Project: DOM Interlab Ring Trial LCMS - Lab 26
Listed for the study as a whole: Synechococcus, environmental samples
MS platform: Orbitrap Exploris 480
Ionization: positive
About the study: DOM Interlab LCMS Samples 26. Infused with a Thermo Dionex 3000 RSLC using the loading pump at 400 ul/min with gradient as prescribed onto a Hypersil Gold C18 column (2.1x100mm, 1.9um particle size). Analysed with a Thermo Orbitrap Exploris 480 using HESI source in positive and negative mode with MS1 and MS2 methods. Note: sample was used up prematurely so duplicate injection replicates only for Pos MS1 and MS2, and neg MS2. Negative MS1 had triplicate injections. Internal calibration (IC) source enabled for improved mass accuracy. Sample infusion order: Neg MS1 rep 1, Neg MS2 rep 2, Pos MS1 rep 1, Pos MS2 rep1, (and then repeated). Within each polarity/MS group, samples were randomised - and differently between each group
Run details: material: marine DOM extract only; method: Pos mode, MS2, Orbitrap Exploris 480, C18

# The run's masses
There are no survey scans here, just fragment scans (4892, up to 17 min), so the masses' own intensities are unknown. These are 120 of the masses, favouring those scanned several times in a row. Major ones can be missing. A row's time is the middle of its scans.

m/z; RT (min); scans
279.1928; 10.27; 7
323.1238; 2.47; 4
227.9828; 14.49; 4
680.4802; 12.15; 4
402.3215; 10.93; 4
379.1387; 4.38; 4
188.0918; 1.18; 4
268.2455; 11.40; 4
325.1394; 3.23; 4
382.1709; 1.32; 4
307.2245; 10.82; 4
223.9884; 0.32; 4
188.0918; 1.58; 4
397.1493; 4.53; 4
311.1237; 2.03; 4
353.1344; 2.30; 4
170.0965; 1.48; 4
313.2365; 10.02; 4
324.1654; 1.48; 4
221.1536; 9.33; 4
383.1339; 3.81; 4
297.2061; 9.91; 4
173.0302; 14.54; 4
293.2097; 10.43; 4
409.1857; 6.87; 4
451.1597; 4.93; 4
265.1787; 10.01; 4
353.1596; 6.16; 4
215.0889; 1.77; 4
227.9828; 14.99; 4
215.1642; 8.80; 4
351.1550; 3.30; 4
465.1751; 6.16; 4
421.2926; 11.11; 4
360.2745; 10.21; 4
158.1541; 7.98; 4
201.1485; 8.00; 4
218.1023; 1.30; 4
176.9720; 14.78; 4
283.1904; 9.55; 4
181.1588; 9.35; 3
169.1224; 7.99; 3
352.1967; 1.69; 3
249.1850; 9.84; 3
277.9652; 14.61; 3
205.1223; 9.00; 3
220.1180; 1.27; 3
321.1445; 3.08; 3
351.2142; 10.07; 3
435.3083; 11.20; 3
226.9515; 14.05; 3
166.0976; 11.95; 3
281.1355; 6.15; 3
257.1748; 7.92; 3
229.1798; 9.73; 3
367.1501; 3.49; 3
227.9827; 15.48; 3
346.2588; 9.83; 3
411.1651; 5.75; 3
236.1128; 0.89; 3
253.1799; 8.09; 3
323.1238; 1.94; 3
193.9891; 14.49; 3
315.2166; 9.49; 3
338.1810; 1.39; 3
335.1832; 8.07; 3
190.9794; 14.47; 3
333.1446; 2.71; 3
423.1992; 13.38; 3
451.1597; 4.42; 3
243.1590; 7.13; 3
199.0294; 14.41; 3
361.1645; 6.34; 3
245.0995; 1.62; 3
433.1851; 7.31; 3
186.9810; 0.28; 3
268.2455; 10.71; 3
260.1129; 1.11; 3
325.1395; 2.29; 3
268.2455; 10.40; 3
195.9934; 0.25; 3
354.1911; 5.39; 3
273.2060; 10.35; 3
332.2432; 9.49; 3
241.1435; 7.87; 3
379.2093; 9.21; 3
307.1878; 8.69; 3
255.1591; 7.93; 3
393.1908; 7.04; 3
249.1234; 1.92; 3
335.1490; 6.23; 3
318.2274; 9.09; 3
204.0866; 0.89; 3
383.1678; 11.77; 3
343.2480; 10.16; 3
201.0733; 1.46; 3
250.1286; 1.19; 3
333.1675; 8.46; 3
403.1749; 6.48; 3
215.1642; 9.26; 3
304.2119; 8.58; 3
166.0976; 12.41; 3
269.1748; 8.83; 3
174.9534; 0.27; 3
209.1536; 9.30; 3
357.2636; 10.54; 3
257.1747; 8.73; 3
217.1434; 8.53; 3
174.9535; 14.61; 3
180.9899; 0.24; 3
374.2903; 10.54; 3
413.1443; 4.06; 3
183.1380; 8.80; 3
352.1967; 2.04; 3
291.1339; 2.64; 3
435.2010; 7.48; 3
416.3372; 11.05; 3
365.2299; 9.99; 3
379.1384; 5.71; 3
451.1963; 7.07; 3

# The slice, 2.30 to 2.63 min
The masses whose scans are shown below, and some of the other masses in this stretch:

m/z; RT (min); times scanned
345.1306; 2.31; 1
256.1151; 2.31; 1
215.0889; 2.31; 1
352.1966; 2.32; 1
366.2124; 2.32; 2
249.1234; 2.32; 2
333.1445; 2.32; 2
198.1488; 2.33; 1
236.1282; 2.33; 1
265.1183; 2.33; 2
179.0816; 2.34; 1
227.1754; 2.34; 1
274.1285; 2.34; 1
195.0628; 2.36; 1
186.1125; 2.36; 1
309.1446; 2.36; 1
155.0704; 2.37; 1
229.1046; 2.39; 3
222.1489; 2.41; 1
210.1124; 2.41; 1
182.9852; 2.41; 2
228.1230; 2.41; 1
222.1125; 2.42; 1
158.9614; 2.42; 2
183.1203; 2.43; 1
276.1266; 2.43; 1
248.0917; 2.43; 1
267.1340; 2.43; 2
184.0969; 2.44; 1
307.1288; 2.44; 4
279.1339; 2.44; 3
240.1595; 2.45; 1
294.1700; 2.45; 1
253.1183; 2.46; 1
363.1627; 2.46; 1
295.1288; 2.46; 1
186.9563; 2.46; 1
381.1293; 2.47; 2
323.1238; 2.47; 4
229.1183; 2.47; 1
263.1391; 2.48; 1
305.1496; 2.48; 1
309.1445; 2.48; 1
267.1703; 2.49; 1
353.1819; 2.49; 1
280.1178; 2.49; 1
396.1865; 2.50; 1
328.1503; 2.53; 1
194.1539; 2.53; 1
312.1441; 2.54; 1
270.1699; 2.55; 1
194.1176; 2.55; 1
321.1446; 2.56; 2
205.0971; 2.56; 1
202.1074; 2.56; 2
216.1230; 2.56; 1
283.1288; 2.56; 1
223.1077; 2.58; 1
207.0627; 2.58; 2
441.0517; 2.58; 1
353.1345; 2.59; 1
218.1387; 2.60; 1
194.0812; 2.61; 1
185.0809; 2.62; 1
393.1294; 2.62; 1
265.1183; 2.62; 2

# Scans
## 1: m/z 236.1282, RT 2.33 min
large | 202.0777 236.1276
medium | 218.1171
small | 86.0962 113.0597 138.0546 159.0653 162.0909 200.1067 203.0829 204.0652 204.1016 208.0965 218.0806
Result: Tentative composition C13H18NO3+. Another ion of the same compound would help confirm this.

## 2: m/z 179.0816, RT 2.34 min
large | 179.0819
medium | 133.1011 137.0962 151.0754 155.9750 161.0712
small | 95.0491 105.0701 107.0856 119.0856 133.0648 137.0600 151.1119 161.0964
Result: Tentative composition C9H11N2O2+.

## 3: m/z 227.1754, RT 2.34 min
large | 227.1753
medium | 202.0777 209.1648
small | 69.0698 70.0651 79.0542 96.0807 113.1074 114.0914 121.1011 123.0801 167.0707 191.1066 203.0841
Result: Composition C12H23N2O2+; not identified further. Estimated probability 0.95.
Assigned peaks: m/z 69.0698 C5H9+ (C7H14N2O2 lost) | m/z 70.0651 C4H8N+ (C8H15NO2 lost) | m/z 79.0542 C6H7+ (C6H16N2O2 lost) | m/z 96.0807 C6H10N+ (C6H13NO2 lost) | m/z 113.1074 C6H13N2+ (C6H10O2 lost) | m/z 114.0914 C6H12NO+ (C6H11NO lost) | m/z 121.1011 C9H13+ (C3H10N2O2 lost) | m/z 123.0801 C8H11O+ (C4H12N2O lost) | m/z 209.1648 C12H21N2O+ (H2O lost) | m/z 227.1753 C12H23N2O2+ (precursor)

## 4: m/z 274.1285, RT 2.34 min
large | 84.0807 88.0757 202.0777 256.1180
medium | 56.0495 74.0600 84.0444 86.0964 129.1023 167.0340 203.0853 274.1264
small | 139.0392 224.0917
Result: Tentative composition C12H20NO6+. The call may need more than this one scan. Estimated probability 0.69.
Assigned peaks: m/z 56.0495 C3H6N+ | m/z 74.0600 C3H8NO+ | m/z 84.0444 C4H6NO+ (C8H14O5 lost) | m/z 84.0807 C5H10N+ (C7H10O6 lost) | m/z 86.0964 C5H12N+ (C7H8O6 lost) | m/z 88.0757 C4H10NO+ (C8H10O5 lost) | m/z 139.0392 C7H7O3+ (C5H13NO3 lost) | m/z 224.0917 C11H14NO4+ | m/z 256.1180 C12H18NO5+ (H2O lost) | m/z 274.1264 C12H20NO6+ (precursor)

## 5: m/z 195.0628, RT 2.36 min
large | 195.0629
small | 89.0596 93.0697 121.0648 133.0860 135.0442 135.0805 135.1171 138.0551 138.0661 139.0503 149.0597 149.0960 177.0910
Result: Ion C8H12NaO4+, likely [M+Na]+ of C8H12O4; structure open.

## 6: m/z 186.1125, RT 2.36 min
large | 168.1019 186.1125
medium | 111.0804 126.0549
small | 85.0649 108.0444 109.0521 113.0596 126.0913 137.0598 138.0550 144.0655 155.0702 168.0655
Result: Composition C9H16NO3+; not identified further. Estimated probability 1.00.
Assigned peaks: m/z 85.0649 C5H9O+ (C4H7NO2 lost) | m/z 108.0444 C6H6NO+ | m/z 111.0804 C7H11O+ (C2H5NO2 lost) | m/z 113.0596 C6H9O2+ (C3H7NO lost) | m/z 126.0549 C6H8NO2+ (C3H8O lost) | m/z 126.0913 C7H12NO+ (C2H4O2 lost) | m/z 137.0598 C8H9O2+ | m/z 138.0550 C7H8NO2+ | m/z 144.0655 C6H10NO3+ (C3H6 lost) | m/z 155.0702 C8H11O3+ (CH5N lost) | m/z 168.1019 C9H14NO2+ (H2O lost) | m/z 186.1125 C9H16NO3+ (precursor)

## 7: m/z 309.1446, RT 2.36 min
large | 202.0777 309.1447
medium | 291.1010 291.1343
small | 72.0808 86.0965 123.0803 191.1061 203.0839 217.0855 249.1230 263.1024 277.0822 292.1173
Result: Tentative composition C15H21N2O5+.

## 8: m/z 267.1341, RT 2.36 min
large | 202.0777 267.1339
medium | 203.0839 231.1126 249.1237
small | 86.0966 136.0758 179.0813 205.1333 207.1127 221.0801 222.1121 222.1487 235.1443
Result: Tentative composition C13H19N2O4+.

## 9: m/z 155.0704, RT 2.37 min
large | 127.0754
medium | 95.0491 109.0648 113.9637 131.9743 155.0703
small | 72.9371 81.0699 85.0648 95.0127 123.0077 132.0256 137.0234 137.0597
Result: Composition C8H11O3+; not identified further. Estimated probability 0.99.
Assigned peaks: m/z 81.0699 C6H9+ (C2H2O3 lost) | m/z 85.0648 C5H9O+ (C3H2O2 lost) | m/z 95.0127 C5H3O2+ (C3H8O lost) | m/z 95.0491 C6H7O+ (C2H4O2 lost) | m/z 109.0648 C7H9O+ (CH2O2 lost) | m/z 127.0754 C7H11O2+ (CO lost) | m/z 155.0703 C8H11O3+ (precursor)

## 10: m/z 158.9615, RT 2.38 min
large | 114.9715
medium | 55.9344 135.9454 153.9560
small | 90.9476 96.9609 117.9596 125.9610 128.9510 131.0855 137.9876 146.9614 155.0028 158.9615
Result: Likely salt cluster ion. Estimated probability 0.80.

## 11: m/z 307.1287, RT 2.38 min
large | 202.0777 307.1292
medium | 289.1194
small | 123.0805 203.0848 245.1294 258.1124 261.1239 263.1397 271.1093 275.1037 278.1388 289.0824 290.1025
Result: Tentative composition C15H19N2O5+. Another ion of the same compound would help confirm this.

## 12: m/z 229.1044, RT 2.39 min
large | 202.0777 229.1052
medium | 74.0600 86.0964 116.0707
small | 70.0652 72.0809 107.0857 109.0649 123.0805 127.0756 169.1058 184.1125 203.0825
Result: Small ions: 86.0964 C5H12N+, 74.0600 C3H8NO+, 72.0809 C4H10N+, 70.0652 C4H8N+. Formula: undetermined. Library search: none.

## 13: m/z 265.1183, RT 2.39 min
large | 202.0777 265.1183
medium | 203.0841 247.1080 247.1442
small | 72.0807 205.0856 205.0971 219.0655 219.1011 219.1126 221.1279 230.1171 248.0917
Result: Tentative composition C13H17N2O4+.

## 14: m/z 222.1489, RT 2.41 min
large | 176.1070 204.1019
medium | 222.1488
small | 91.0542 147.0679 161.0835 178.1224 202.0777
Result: Composition C13H20NO2+; not identified further.

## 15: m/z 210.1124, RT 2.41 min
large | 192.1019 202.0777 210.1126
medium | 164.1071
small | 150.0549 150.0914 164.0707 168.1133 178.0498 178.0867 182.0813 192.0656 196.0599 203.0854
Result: Ion C11H16NO3+, likely [M+H]+ of C11H15NO3; structure open. Estimated probability 0.81.
Assigned peaks: m/z 150.0549 C8H8NO2+ (C3H8O lost) | m/z 150.0914 C9H12NO+ (C2H4O2 lost) | m/z 164.0707 C9H10NO2+ (C2H6O lost) | m/z 164.1071 C10H14NO+ (CH2O2 lost) | m/z 178.0867 C10H12NO2+ (CH4O lost) | m/z 182.0813 C9H12NO3+ (C2H4 lost) | m/z 192.1019 C11H14NO2+ (H2O lost) | m/z 210.1126 C11H16NO3+ (precursor)

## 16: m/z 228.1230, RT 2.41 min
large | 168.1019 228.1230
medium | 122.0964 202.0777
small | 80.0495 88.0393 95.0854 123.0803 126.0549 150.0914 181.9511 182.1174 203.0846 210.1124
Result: Ion C11H18NO4+, likely [M+H]+ of C11H17NO4; structure open. Estimated probability 0.70.
Assigned peaks: m/z 80.0495 C5H6N+ (C6H12O4 lost) | m/z 88.0393 C3H6NO2+ (C8H12O2 lost) | m/z 95.0854 C7H11+ (C4H7NO4 lost) | m/z 122.0964 C8H12N+ (C3H6O4 lost) | m/z 123.0803 C8H11O+ (C3H7NO3 lost) | m/z 126.0549 C6H8NO2+ (C5H10O2 lost) | m/z 150.0914 C9H12NO+ (C2H6O3 lost) | m/z 168.1019 C9H14NO2+ (C2H4O2 lost) | m/z 182.1174 C10H16NO2+ (CH2O2 lost) | m/z 210.1124 C11H16NO3+ (H2O lost) | m/z 228.1230 C11H18NO4+ (precursor)

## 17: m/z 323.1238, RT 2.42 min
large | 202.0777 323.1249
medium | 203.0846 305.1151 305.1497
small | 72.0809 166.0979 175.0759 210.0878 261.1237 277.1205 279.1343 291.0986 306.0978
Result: Composition C15H19N2O6+; not identified further. A better scan would help confirm this.

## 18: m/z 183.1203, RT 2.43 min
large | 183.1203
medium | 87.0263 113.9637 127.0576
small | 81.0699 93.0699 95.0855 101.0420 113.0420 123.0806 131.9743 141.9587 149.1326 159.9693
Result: Tentative composition C11H19S+. Estimated probability 0.76.
Assigned peaks: m/z 81.0699 C6H9+ (C5H10S lost) | m/z 87.0263 C4H7S+ (C7H12 lost) | m/z 93.0699 C7H9+ (C4H10S lost) | m/z 95.0855 C7H11+ (C4H8S lost) | m/z 101.0420 C5H9S+ (C6H10 lost) | m/z 113.0420 C6H9S+ (C5H10 lost) | m/z 127.0576 C7H11S+ (C4H8 lost) | m/z 149.1326 C11H17+ (H2S lost) | m/z 183.1203 C11H19S+ (precursor)

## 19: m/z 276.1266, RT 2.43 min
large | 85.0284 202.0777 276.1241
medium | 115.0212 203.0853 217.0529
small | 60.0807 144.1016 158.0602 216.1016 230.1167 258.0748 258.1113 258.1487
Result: Precursor loses C3H9N to 217.0529. Small ions: 85.0284 C4H5O2+. Formula: undetermined. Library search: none.

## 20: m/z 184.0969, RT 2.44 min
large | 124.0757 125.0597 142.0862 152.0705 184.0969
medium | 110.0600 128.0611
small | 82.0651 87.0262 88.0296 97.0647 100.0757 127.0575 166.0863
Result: Composition C9H14NO3+; not identified further. Estimated probability 1.00.
Assigned peaks: m/z 82.0651 C5H8N+ (C4H6O3 lost) | m/z 97.0647 C6H9O+ (C3H5NO2 lost) | m/z 100.0757 C5H10NO+ (C4H4O2 lost) | m/z 110.0600 C6H8NO+ (C3H6O2 lost) | m/z 124.0757 C7H10NO+ (C2H4O2 lost) | m/z 125.0597 C7H9O2+ (C2H5NO lost) | m/z 142.0862 C7H12NO2+ (C2H2O lost) | m/z 152.0705 C8H10NO2+ (CH4O lost) | m/z 166.0863 C9H12NO2+ (H2O lost) | m/z 184.0969 C9H14NO3+ (precursor)

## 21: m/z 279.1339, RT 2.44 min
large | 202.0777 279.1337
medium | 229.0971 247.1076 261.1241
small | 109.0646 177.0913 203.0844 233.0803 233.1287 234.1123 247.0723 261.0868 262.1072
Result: Precursor loses H2O to 261.1241, CH4O to 247.1076, CH2O2 to 233.1287. Small ions: 109.0646 C7H9O+. Formula: undetermined. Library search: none.

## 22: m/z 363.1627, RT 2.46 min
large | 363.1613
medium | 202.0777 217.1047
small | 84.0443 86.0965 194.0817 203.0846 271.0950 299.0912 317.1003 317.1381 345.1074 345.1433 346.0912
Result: Precursor loses C6H10O4 to 217.1047. Small ions: 84.0443 C4H6NO+. Formula: undetermined. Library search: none.

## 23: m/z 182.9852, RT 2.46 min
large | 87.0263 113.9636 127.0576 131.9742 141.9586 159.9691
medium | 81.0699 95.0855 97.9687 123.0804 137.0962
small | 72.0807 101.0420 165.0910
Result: Likely iron adduct ion: FeC5H7N2O2+. Estimated probability 0.67.

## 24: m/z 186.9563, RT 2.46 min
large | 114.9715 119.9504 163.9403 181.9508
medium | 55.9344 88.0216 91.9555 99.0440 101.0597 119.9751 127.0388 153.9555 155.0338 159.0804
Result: Likely inorganic or metal-containing ion. Estimated probability 0.80.

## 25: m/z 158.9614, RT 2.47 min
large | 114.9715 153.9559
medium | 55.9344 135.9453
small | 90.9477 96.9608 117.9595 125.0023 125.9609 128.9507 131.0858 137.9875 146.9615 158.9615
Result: Likely salt cluster ion. Estimated probability 0.80.

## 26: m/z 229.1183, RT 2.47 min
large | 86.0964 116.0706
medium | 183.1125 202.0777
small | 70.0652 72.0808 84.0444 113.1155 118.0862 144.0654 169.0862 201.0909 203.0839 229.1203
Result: Ion C10H17N2O4+, likely [M+H]+ of C10H16N2O4; structure open. Estimated probability 0.87. Likely class: Carboxylic acids and derivatives.
Assigned peaks: m/z 70.0652 C4H8N+ (C6H9NO4 lost) | m/z 72.0808 C4H10N+ (C6H7NO4 lost) | m/z 84.0444 C4H6NO+ (C6H11NO3 lost) | m/z 86.0964 C5H12N+ (C5H5NO4 lost) | m/z 116.0706 C5H10NO2+ (C5H7NO2 lost) | m/z 118.0862 C5H12NO2+ (C5H5NO2 lost) | m/z 183.1125 C9H15N2O2+ (CH2O2 lost) | m/z 229.1203 C10H17N2O4+ (precursor)
Candidates for C10H16N2O4 [M+H]+, with the chance of each: Pyroglutamylvaline, CC(C)C(NC(=O)C1CCC(=O)N1)C(=O)O 0.23 | Hydroxyprolyl-Proline, O=C(O)C1CCCN1C(=O)C1CC(O)CN1 0.03 | CC(C)C(N)C(=O)N1C(=O)CCC1C(=O)O 0.03 | not listed 0.71

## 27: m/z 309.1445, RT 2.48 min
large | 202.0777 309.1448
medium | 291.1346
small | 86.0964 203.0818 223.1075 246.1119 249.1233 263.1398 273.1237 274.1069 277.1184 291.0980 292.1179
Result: Tentative composition C15H21N2O5+.

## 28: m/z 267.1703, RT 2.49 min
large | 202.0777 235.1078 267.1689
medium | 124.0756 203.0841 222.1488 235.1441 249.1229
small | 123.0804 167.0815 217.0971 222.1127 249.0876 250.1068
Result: Precursor loses CH4O to 235.1441, CH3NO to 222.1488, C2H7N to 222.1127. Small ions: 167.0815 C8H11N2O2+, 124.0756 C7H10NO+, 123.0804 C8H11O+. Formula: undetermined. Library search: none.

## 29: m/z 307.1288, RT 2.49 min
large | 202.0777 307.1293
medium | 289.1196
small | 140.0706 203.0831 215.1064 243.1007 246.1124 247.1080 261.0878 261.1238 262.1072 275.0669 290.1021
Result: Tentative composition C15H19N2O5+.

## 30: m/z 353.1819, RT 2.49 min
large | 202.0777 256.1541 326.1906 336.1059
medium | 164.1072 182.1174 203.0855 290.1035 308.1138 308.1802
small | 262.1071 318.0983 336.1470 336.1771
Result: Small ions: 164.1072 C10H14NO+. Formula: undetermined. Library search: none.

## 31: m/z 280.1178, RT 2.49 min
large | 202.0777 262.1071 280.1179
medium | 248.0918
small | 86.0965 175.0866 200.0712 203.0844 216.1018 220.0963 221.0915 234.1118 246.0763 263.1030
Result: Composition C14H18NO5+; not identified further. Estimated probability 0.99.
Assigned peaks: m/z 86.0965 C5H12N+ (C9H6O5 lost) | m/z 200.0712 C12H10NO2+ | m/z 216.1018 C13H14NO2+ (CH2O2 + H2O lost) | m/z 220.0963 C12H14NO3+ (C2H4O2 lost) | m/z 234.1118 C13H16NO3+ (CH2O2 lost) | m/z 246.0763 C13H12NO4+ | m/z 248.0918 C13H14NO4+ (CH4O lost) | m/z 262.1071 C14H16NO4+ (H2O lost) | m/z 280.1179 C14H18NO5+ (precursor)

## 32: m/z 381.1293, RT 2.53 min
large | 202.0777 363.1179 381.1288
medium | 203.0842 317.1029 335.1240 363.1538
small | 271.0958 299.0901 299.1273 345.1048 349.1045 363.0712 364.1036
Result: Level 4: C17H20N2O8 | [M+H]+.
Assigned peaks: m/z 271.0958 C16H15O4+ (CH6N2O4 lost) | m/z 335.1240 C16H19N2O6+ (CH2O2 lost) | m/z 363.1179 C17H19N2O7+ (H2O lost) | m/z 364.1036 C17H18NO8+ (NH3 lost) | m/z 381.1288 C17H21N2O8+ (precursor)

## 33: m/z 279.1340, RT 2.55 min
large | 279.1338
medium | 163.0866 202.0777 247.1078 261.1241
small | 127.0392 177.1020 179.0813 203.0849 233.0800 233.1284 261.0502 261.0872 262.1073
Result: Tentative composition C14H19N2O4+. The call may need more than this one scan. Estimated probability 0.65.
Assigned peaks: m/z 127.0392 C6H7O3+ (C8H12N2O lost) | m/z 163.0866 C9H11N2O+ (C5H8O3 lost) | m/z 177.1020 C10H13N2O+ (C4H6O3 lost) | m/z 179.0813 C9H11N2O2+ (C5H8O2 lost) | m/z 233.0800 C13H13O4+ (CH6N2 lost) | m/z 233.1284 C13H17N2O2+ (CH2O2 lost) | m/z 247.1078 C13H15N2O3+ (CH4O lost) | m/z 261.1241 C14H17N2O3+ (H2O lost) | m/z 262.1073 C14H16NO4+ (NH3 lost) | m/z 279.1338 C14H19N2O4+ (precursor)

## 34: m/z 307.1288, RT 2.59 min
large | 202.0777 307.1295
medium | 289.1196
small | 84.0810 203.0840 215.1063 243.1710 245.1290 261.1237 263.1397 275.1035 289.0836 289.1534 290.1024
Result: Tentative composition C15H19N2O5+.

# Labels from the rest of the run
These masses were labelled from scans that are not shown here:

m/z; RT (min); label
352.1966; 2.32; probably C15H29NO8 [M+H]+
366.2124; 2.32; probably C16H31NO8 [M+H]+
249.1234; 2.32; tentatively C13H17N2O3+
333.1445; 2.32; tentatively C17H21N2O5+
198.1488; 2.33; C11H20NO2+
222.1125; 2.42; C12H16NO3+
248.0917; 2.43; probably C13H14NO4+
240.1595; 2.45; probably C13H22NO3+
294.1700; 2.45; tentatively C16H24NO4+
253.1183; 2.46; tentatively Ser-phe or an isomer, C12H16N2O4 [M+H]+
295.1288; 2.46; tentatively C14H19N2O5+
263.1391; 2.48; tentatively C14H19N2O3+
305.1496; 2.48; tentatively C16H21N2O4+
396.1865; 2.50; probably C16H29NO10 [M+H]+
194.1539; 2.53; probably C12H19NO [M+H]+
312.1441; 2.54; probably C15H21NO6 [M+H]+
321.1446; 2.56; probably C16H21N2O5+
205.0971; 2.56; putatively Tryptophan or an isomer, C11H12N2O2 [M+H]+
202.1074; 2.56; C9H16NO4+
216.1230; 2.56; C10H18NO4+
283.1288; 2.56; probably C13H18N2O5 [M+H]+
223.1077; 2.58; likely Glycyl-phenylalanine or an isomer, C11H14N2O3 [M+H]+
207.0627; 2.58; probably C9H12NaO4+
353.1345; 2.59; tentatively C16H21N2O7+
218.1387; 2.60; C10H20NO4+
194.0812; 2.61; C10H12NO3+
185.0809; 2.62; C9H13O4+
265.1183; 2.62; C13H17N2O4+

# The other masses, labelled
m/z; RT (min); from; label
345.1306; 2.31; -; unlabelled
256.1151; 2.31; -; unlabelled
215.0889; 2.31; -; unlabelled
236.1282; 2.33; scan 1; tentatively C13H18NO3+
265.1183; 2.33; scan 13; tentatively C13H17N2O4+
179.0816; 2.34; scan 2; tentatively C9H11N2O2+
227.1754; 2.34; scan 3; C12H23N2O2+
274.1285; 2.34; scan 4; tentatively C12H20NO6+
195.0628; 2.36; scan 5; probably C8H12O4 [M+Na]+
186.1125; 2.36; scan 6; C9H16NO3+
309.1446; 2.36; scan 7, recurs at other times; tentatively C15H21N2O5+ (perhaps background, or a peak's tail)
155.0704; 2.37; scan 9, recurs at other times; C8H11O3+ (perhaps background, or a peak's tail)
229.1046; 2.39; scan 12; unlabelled
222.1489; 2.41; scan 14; probably C13H20NO2+
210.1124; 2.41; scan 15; probably C11H15NO3 [M+H]+
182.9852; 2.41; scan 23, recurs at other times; probably an iron adduct ion (perhaps background, or a peak's tail)
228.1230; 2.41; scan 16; probably C11H17NO4 [M+H]+
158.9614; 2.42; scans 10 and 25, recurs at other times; probably a salt cluster ion (perhaps background, or a peak's tail)
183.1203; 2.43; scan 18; tentatively C11H19S+
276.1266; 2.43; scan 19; unlabelled
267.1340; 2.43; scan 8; tentatively C13H19N2O4+
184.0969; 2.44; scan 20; C9H14NO3+
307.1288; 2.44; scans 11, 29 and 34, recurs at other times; tentatively C15H19N2O5+ (perhaps background, or a peak's tail)
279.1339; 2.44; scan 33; tentatively C14H19N2O4+
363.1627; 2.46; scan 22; unlabelled
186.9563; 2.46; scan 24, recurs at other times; probably an inorganic or metal-containing ion (perhaps background, or a peak's tail)
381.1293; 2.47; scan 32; probably C17H20N2O8 [M+H]+
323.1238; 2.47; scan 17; probably C15H19N2O6+
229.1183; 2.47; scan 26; probably C10H16N2O4 [M+H]+
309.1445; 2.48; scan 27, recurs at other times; tentatively C15H21N2O5+ (perhaps background, or a peak's tail)
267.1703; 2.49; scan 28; unlabelled
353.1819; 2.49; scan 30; unlabelled
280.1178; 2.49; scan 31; C14H18NO5+
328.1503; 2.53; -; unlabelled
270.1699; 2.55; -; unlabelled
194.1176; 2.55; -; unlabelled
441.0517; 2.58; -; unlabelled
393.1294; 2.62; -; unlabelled